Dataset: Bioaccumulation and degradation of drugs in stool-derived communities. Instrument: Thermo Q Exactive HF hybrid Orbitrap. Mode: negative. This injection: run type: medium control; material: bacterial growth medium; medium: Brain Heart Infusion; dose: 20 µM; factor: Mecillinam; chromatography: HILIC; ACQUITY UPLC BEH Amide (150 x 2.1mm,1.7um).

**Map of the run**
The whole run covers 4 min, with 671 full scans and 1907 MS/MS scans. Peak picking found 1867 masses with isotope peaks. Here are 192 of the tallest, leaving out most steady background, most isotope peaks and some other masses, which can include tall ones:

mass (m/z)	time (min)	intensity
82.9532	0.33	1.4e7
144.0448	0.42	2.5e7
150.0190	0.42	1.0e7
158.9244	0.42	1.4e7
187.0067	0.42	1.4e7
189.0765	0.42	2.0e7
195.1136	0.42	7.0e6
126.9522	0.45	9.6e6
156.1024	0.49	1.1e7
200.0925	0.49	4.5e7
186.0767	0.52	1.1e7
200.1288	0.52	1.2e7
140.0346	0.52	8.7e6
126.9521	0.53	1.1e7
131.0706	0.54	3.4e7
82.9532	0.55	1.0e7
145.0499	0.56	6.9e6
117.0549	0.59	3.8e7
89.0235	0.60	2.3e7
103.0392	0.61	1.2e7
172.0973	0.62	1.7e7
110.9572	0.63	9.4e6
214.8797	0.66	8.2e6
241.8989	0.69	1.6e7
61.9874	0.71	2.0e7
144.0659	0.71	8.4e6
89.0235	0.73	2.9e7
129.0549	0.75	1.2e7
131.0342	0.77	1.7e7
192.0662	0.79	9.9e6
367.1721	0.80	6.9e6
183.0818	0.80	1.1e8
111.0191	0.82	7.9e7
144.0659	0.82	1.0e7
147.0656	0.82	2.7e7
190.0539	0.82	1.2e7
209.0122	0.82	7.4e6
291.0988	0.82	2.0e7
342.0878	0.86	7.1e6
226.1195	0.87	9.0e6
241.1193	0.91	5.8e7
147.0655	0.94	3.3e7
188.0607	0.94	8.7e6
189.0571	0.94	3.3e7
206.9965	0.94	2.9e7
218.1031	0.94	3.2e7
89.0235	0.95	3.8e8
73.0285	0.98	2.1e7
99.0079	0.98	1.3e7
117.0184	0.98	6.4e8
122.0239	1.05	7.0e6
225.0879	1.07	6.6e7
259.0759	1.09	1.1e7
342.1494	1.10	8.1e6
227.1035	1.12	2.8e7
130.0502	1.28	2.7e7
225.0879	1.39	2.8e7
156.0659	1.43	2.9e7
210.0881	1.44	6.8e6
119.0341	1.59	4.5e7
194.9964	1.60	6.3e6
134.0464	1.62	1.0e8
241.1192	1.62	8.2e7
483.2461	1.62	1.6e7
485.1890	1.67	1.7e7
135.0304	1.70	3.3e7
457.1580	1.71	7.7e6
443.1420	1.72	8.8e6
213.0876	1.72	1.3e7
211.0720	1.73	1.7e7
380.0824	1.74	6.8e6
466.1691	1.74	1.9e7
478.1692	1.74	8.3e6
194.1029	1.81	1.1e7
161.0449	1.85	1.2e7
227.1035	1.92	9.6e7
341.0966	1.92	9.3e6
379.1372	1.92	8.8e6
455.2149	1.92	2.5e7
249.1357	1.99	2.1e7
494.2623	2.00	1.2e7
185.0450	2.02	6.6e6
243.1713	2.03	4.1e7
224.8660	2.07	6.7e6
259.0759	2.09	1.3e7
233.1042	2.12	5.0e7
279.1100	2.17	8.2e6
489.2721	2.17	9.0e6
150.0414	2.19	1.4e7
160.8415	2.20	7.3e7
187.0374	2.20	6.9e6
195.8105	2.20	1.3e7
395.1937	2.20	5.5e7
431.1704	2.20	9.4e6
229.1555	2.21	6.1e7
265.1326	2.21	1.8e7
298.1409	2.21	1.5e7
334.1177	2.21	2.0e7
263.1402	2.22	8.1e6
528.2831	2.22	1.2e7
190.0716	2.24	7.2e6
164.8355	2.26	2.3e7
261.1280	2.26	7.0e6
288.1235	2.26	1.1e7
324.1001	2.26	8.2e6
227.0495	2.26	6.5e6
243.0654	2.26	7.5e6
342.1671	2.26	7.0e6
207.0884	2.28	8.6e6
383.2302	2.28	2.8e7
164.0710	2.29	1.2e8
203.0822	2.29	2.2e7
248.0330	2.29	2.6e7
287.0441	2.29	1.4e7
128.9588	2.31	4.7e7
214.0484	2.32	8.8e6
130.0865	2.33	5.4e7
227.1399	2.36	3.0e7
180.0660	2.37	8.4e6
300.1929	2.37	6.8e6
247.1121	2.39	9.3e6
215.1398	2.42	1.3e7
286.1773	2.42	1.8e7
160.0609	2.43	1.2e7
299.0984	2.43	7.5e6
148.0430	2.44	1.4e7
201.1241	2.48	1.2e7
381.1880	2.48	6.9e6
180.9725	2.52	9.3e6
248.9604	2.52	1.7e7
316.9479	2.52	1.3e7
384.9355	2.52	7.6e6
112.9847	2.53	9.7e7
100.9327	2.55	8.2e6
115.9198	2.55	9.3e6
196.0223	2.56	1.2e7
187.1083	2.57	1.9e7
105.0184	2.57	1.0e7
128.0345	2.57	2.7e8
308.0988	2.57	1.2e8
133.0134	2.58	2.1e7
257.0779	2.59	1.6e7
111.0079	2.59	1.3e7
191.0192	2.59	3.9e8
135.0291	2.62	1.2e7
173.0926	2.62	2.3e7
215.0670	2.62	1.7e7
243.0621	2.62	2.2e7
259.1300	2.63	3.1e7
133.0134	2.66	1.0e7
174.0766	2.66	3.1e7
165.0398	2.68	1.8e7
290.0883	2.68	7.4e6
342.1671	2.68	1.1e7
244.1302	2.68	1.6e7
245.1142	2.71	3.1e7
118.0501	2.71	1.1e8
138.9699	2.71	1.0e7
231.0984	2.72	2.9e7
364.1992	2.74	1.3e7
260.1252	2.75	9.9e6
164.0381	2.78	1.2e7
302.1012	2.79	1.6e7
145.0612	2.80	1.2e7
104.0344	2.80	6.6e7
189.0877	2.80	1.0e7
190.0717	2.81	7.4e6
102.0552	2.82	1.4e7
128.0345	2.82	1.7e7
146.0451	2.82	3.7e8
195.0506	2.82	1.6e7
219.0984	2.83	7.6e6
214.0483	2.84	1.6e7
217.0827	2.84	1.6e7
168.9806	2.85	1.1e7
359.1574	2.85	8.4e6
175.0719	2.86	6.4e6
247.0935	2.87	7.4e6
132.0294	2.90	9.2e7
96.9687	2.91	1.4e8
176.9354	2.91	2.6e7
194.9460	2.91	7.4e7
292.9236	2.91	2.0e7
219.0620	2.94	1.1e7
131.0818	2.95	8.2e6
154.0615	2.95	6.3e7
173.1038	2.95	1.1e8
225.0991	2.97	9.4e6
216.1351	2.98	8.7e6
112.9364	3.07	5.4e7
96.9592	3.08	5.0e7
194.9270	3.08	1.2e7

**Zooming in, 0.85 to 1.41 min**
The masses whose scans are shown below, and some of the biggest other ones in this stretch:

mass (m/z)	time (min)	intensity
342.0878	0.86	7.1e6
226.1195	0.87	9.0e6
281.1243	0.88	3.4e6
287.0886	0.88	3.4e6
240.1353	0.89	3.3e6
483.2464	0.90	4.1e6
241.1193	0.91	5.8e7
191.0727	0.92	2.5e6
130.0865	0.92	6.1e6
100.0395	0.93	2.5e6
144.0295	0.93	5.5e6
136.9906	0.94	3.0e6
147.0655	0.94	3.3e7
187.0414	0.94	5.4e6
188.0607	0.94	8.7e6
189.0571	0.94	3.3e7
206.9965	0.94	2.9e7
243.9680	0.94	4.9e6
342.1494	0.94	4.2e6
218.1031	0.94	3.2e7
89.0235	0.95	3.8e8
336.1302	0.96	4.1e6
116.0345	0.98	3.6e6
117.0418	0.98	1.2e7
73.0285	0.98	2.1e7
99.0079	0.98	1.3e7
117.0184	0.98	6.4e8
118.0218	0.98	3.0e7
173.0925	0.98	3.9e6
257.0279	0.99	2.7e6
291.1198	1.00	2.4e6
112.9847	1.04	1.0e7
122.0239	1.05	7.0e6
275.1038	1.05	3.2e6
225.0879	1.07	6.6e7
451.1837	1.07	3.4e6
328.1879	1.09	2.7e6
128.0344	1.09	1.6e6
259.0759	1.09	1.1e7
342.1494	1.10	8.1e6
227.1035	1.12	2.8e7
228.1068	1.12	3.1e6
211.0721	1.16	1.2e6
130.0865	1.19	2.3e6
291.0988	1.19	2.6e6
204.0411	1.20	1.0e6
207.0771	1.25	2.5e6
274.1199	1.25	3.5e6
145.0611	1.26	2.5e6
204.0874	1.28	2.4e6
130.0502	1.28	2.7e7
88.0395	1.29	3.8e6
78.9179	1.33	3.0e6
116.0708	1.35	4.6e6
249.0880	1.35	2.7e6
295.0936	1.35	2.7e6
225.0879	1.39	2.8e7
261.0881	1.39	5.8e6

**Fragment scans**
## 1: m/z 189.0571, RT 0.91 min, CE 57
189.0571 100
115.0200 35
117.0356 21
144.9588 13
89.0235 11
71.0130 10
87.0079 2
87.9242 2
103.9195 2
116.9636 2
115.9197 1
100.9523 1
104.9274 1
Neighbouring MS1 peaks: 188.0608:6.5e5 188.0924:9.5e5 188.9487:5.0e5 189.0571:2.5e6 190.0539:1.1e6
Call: Formula: undetermined. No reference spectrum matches.

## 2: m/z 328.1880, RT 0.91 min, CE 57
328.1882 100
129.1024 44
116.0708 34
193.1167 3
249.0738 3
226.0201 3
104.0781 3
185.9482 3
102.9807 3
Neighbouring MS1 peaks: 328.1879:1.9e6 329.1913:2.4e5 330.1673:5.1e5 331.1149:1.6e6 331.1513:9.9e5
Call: The ion is C15H26N3O5-. This scan alone may not settle the call. (p = 0.92).
Peaks:
- 328.1882 precursor
- 193.1167 C7H17N2O4-
- 129.1024 C6H13N2O-
- 116.0708 C5H10NO2-

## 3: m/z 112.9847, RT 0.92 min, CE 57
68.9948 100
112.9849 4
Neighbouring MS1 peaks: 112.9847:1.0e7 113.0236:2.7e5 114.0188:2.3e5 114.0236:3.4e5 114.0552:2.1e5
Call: Likely Trifluoroacetic acid, O=C(O)C(F)(F)F (C2HF3O2, [M-H]-). (p = 0.77). Class: Carboxylic acids and derivatives. This scan alone may not settle the call.
Ranked candidates for C2HF3O2 [M-H]-:
- Trifluoroacetic acid, O=C(O)C(F)(F)F, p=0.77
- none of these, p=0.23
Peaks:
- 112.9849 precursor
- 68.9948 CF3- (loss of CO2)

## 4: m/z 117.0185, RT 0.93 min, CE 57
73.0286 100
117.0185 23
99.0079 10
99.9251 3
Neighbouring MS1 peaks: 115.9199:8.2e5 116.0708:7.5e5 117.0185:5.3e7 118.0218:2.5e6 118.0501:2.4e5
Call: Likely Succinic acid, O=C(O)CCC(=O)O (C4H6O4, [M-H]-). (p = 0.72).
Ranked candidates for C4H6O4 [M-H]-:
- Succinic acid, O=C(O)CCC(=O)O, p=0.72
- none of these, p=0.28
Peaks:
- 117.0185 precursor
- 99.0079 C4H3O3- (loss of H2O)
- 73.0286 C3H5O2- (loss of CO2)

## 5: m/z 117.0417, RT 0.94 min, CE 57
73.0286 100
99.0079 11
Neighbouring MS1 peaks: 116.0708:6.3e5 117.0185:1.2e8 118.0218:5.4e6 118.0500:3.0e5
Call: Tentative composition C2H5N4O2-. This scan alone may not settle the call. (p = 0.75) The spectrum may be mixed.
Ranked candidates for C2H6N4O2 [M-H]-:
- Biurea, NC(=O)NNC(N)=O, p=0.18
- none of these, p=0.82

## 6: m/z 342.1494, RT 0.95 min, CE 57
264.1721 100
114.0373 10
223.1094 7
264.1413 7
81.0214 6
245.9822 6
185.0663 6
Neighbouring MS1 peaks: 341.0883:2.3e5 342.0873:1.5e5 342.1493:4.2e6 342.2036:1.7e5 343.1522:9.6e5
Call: Ranked ion formulas (unconfirmed): C15H24N3O4S-, score 0.17. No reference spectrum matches.

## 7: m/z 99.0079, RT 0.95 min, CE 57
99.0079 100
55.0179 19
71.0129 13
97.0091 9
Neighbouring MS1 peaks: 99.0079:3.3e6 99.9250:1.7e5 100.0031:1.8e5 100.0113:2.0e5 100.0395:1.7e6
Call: C4H3O3-; most likely C4H4O3 as [M-H]-. No structure assigned. (p = 0.82).
Ranked candidates for C4H4O3 [M-H]-:
- Succinic anhydride, O=C1CCC(=O)O1, p=0.41
- 3-acetyloxiran-2-one, CC(=O)C1OC1=O, p=0.06
- none of these, p=0.53
Peaks:
- 99.0079 precursor
- 71.0129 C3H3O2- (loss of CO)
- 55.0179 C3H3O- (loss of CO2)

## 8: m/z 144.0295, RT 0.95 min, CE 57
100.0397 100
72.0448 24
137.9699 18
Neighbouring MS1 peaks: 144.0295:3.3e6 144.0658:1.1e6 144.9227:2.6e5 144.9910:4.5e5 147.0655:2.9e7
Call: C5H6NO4-; most likely C5H7NO4 as [M-H]-. No structure assigned. (p = 0.79).
Ranked candidates for C5H7NO4 [M-H]-:
- 4-oxoglutaramic acid, NC(=O)C(=O)CCC(=O)O, p=0.14
- 2-(aminomethylidene)butanedioic acid, NC=C(CC(=O)O)C(=O)O, p=0.07
- none of these, p=0.79
Peaks:
- 100.0397 C4H6NO2- (loss of CO2)
- 72.0448 C3H6NO- (loss of C2O3)

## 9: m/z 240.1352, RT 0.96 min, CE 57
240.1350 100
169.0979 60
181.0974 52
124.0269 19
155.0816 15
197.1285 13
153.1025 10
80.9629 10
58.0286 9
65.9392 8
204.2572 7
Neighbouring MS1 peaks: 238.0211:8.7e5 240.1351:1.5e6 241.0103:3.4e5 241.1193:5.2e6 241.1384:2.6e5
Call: Tentatively CC(C)CC1NC(=O)C(CCC(N)=O)NC1=O or a related isomer (C11H19N3O3, [M-H]-). (p = 0.53). Class: Carboxylic acids and derivatives.
Peaks:
- 240.1350 precursor
- 197.1285 C10H17N2O2- (loss of HNCO)
- 181.0974 C9H13N2O2- (loss of C2H5NO)
- 169.0979 C8H13N2O2- (loss of C3H5NO)
- 155.0816 C7H11N2O2- (loss of C4H7NO)
- 153.1025 C8H13N2O- (loss of C3H5NO2)
- 58.0286 C2H4NO-

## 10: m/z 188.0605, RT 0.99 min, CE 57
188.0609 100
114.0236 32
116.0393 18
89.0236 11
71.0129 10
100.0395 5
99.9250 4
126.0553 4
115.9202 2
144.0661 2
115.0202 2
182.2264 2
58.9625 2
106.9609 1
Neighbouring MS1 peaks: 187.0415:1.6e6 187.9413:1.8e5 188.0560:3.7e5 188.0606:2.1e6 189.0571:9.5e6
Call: Formula: undetermined. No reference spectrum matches.

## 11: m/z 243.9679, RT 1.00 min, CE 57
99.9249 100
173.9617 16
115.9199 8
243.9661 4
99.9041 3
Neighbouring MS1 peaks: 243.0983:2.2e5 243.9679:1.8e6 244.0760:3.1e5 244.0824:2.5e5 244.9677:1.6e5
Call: Reads as inorganic or metal-containing ion. (p = 0.80)

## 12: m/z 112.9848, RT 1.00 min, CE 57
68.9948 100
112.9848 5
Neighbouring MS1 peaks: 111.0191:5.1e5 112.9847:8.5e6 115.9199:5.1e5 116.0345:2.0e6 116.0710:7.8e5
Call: Likely Trifluoroacetic acid, O=C(O)C(F)(F)F (C2HF3O2, [M-H]-). (p = 0.77). Class: Carboxylic acids and derivatives. This scan alone may not settle the call.
Ranked candidates for C2HF3O2 [M-H]-:
- Trifluoroacetic acid, O=C(O)C(F)(F)F, p=0.77
- none of these, p=0.23
Peaks:
- 112.9848 precursor
- 68.9948 CF3- (loss of CO2)

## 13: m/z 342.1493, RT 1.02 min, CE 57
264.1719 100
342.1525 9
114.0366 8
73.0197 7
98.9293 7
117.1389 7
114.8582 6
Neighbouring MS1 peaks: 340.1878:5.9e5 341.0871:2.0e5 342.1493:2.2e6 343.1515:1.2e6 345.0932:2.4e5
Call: Formula: undetermined. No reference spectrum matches.

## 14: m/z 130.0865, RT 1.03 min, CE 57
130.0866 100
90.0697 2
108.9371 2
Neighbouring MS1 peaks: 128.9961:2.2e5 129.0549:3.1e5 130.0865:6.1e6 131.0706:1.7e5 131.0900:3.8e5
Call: Tentative composition C6H12NO2-. This scan alone may not settle the call.

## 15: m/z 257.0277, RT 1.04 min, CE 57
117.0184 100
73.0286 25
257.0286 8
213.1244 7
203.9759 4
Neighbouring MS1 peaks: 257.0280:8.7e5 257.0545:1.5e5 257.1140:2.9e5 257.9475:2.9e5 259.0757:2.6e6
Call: Tentative composition C10H9O8-. (p = 0.71).
Peaks:
- 257.0286 precursor
- 117.0184 C4H5O4-
- 73.0286 C3H5O2-

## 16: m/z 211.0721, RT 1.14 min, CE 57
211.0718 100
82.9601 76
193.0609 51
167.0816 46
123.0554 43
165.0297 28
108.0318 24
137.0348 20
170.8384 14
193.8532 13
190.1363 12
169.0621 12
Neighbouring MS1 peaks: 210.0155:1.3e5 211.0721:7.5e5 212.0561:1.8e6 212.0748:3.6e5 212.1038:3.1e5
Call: Mass differences fit H2O to 193.0609, C2H2O to 169.0621, CO2 to 167.0816, C2H6O to 165.0297. Formula: undetermined. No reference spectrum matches.

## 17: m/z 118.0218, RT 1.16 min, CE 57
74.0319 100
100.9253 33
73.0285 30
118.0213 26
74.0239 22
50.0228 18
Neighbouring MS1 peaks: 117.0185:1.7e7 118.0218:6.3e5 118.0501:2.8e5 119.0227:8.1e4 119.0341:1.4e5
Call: Tentative composition C4H5O4-. What was isolated is the M+1 isotope of that ion.

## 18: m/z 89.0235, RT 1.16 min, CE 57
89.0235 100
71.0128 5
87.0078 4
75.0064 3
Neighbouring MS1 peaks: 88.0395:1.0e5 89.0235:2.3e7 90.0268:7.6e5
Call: Tentative composition C3H5O3-.

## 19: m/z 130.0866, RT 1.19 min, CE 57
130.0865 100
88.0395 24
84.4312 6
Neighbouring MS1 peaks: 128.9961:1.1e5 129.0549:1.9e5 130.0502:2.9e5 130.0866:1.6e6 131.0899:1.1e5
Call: The ion is C6H12NO2-. (p = 0.98). Class: Carboxylic acids and derivatives. This scan alone may not settle the call.
Peaks:
- 130.0865 precursor
- 88.0395 C3H6NO2- (loss of C3H6)

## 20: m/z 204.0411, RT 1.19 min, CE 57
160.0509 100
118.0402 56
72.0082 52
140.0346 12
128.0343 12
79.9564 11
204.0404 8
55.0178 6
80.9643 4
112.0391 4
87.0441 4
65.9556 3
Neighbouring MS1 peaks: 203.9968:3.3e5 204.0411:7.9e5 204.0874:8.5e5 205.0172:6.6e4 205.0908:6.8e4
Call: C9H6N3O3-; most likely C9H7N3O3 as [M-H]-. No structure assigned. (p = 0.88) The spectrum may be mixed.
Peaks:
- 204.0404 precursor
- 160.0509 C8H6N3O- (loss of CO2)
- 118.0402 C6H4N3- (loss of C3H2O3)
- 72.0082 C2H2NO2-
- 55.0178 C3H3O-

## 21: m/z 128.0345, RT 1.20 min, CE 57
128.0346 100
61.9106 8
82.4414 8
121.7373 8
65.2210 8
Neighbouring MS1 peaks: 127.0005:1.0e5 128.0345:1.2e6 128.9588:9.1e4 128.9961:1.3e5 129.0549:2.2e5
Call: The ion is C5H6NO3-. This scan alone may not settle the call.

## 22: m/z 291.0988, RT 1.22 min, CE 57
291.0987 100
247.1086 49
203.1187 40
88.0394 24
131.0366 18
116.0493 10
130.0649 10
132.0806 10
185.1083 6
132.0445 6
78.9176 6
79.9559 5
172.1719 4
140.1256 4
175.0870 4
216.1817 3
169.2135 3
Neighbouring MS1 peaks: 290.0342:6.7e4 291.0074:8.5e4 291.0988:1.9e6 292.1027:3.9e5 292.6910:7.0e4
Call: Tentative composition C14H15N2O5-. (p = 0.56).
Peaks:
- 291.0987 precursor
- 247.1086 C13H15N2O3- (loss of CO2)
- 203.1187 C12H15N2O- (loss of C2O4)
- 185.1083 C12H13N2-
- 175.0870 C10H11N2O-
- 132.0806 C9H10N-
- 132.0445 C8H6NO-
- 130.0649 C9H8N-
- 116.0493 C8H6N-
- 88.0394 C3H6NO2-

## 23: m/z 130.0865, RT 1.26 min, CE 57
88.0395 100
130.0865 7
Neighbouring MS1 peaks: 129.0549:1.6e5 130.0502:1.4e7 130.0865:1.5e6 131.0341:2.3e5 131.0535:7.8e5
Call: The ion is C6H12NO2-. (p = 0.96) Class: Carboxylic acids and derivatives. This scan alone may not settle the call. The spectrum may be mixed.
Peaks:
- 130.0865 precursor
- 88.0395 C3H6NO2- (loss of C3H6)

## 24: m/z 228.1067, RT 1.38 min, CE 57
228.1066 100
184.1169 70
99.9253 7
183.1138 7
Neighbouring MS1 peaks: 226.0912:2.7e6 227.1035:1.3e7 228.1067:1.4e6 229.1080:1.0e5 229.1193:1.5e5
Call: The ion is C10H15N2O4-. What was isolated is the M+1 isotope of that ion.

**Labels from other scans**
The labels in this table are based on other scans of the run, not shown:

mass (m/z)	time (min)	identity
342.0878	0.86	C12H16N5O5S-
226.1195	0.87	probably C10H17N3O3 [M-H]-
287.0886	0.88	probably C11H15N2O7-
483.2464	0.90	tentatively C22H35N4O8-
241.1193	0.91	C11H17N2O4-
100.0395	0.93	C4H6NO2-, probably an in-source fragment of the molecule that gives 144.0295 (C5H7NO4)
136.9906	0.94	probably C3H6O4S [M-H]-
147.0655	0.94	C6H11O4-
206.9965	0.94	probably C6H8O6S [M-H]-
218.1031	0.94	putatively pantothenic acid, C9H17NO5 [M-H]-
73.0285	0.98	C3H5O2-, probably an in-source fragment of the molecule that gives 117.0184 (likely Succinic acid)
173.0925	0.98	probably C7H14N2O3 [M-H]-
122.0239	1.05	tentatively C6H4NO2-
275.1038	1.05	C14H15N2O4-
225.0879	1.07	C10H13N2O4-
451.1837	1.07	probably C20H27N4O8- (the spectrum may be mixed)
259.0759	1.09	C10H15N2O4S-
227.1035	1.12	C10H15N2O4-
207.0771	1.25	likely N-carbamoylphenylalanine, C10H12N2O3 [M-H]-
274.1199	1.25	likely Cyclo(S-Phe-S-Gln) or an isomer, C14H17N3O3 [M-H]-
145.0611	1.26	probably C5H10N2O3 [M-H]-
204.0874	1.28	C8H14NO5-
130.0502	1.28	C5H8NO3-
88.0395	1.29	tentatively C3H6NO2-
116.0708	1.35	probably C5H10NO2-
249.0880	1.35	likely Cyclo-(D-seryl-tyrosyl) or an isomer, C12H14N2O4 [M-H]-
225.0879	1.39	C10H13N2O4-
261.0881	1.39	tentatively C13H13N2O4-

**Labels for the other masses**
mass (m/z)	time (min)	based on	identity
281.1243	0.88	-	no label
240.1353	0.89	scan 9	tentatively CC(C)CC1NC(=O)C(CCC(N)=O)NC1=O or an isomer, C11H19N3O3 [M-H]-
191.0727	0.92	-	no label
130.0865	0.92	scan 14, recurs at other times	tentatively C6H12NO2- (perhaps background, or a peak's tail)
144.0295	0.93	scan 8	probably C5H7NO4 [M-H]-
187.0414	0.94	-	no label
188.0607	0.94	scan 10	no label
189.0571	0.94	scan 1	no label
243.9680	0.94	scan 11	probably an inorganic or metal-containing ion
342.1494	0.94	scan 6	no label
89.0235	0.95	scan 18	tentatively C3H5O3-
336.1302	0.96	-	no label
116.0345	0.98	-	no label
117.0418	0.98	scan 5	tentatively C2H5N4O2- (the spectrum may be mixed)
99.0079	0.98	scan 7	probably C4H4O3 [M-H]-
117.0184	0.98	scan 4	likely Succinic acid, C4H6O4 [M-H]-
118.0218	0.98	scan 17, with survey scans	probably an isotope peak of 117.0184
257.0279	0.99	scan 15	tentatively C10H9O8-
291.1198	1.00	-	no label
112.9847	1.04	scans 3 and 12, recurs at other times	likely Trifluoroacetic acid, C2HF3O2 [M-H]-, usually a lab contaminant (perhaps background, or a peak's tail)
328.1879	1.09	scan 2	probably C15H26N3O5-
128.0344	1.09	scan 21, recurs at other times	probably C5H6NO3- (perhaps background, or a peak's tail)
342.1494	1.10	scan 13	no label
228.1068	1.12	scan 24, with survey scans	probably an isotope peak of 227.1035
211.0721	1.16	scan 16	no label
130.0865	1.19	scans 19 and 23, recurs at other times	probably C6H12NO2- (perhaps background, or a peak's tail)
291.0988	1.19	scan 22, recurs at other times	tentatively C14H15N2O5- (perhaps background, or a peak's tail)
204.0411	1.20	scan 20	probably C9H7N3O3 [M-H]- (the spectrum may be mixed)
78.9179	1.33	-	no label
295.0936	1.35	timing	probably [M+HCOO]- of the molecule that gives 249.0880 (likely Cyclo-(D-seryl-tyrosyl) or an isomer)

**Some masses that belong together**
- At 0.93 min, 2 masses probably come from one molecule, C5H7NO4: 144.0295 [M-H]- and 100.0395 fragment.
- At 0.98 min, 2 masses probably come from one molecule, likely Succinic acid (C4H6O4): 117.0184 [M-H]- and 73.0285 fragment.
- At 1.35 min, 2 masses probably come from one molecule, likely Cyclo-(D-seryl-tyrosyl) or an isomer (C12H14N2O4): 249.0880 [M-H]- and 295.0936 [M+HCOO]-.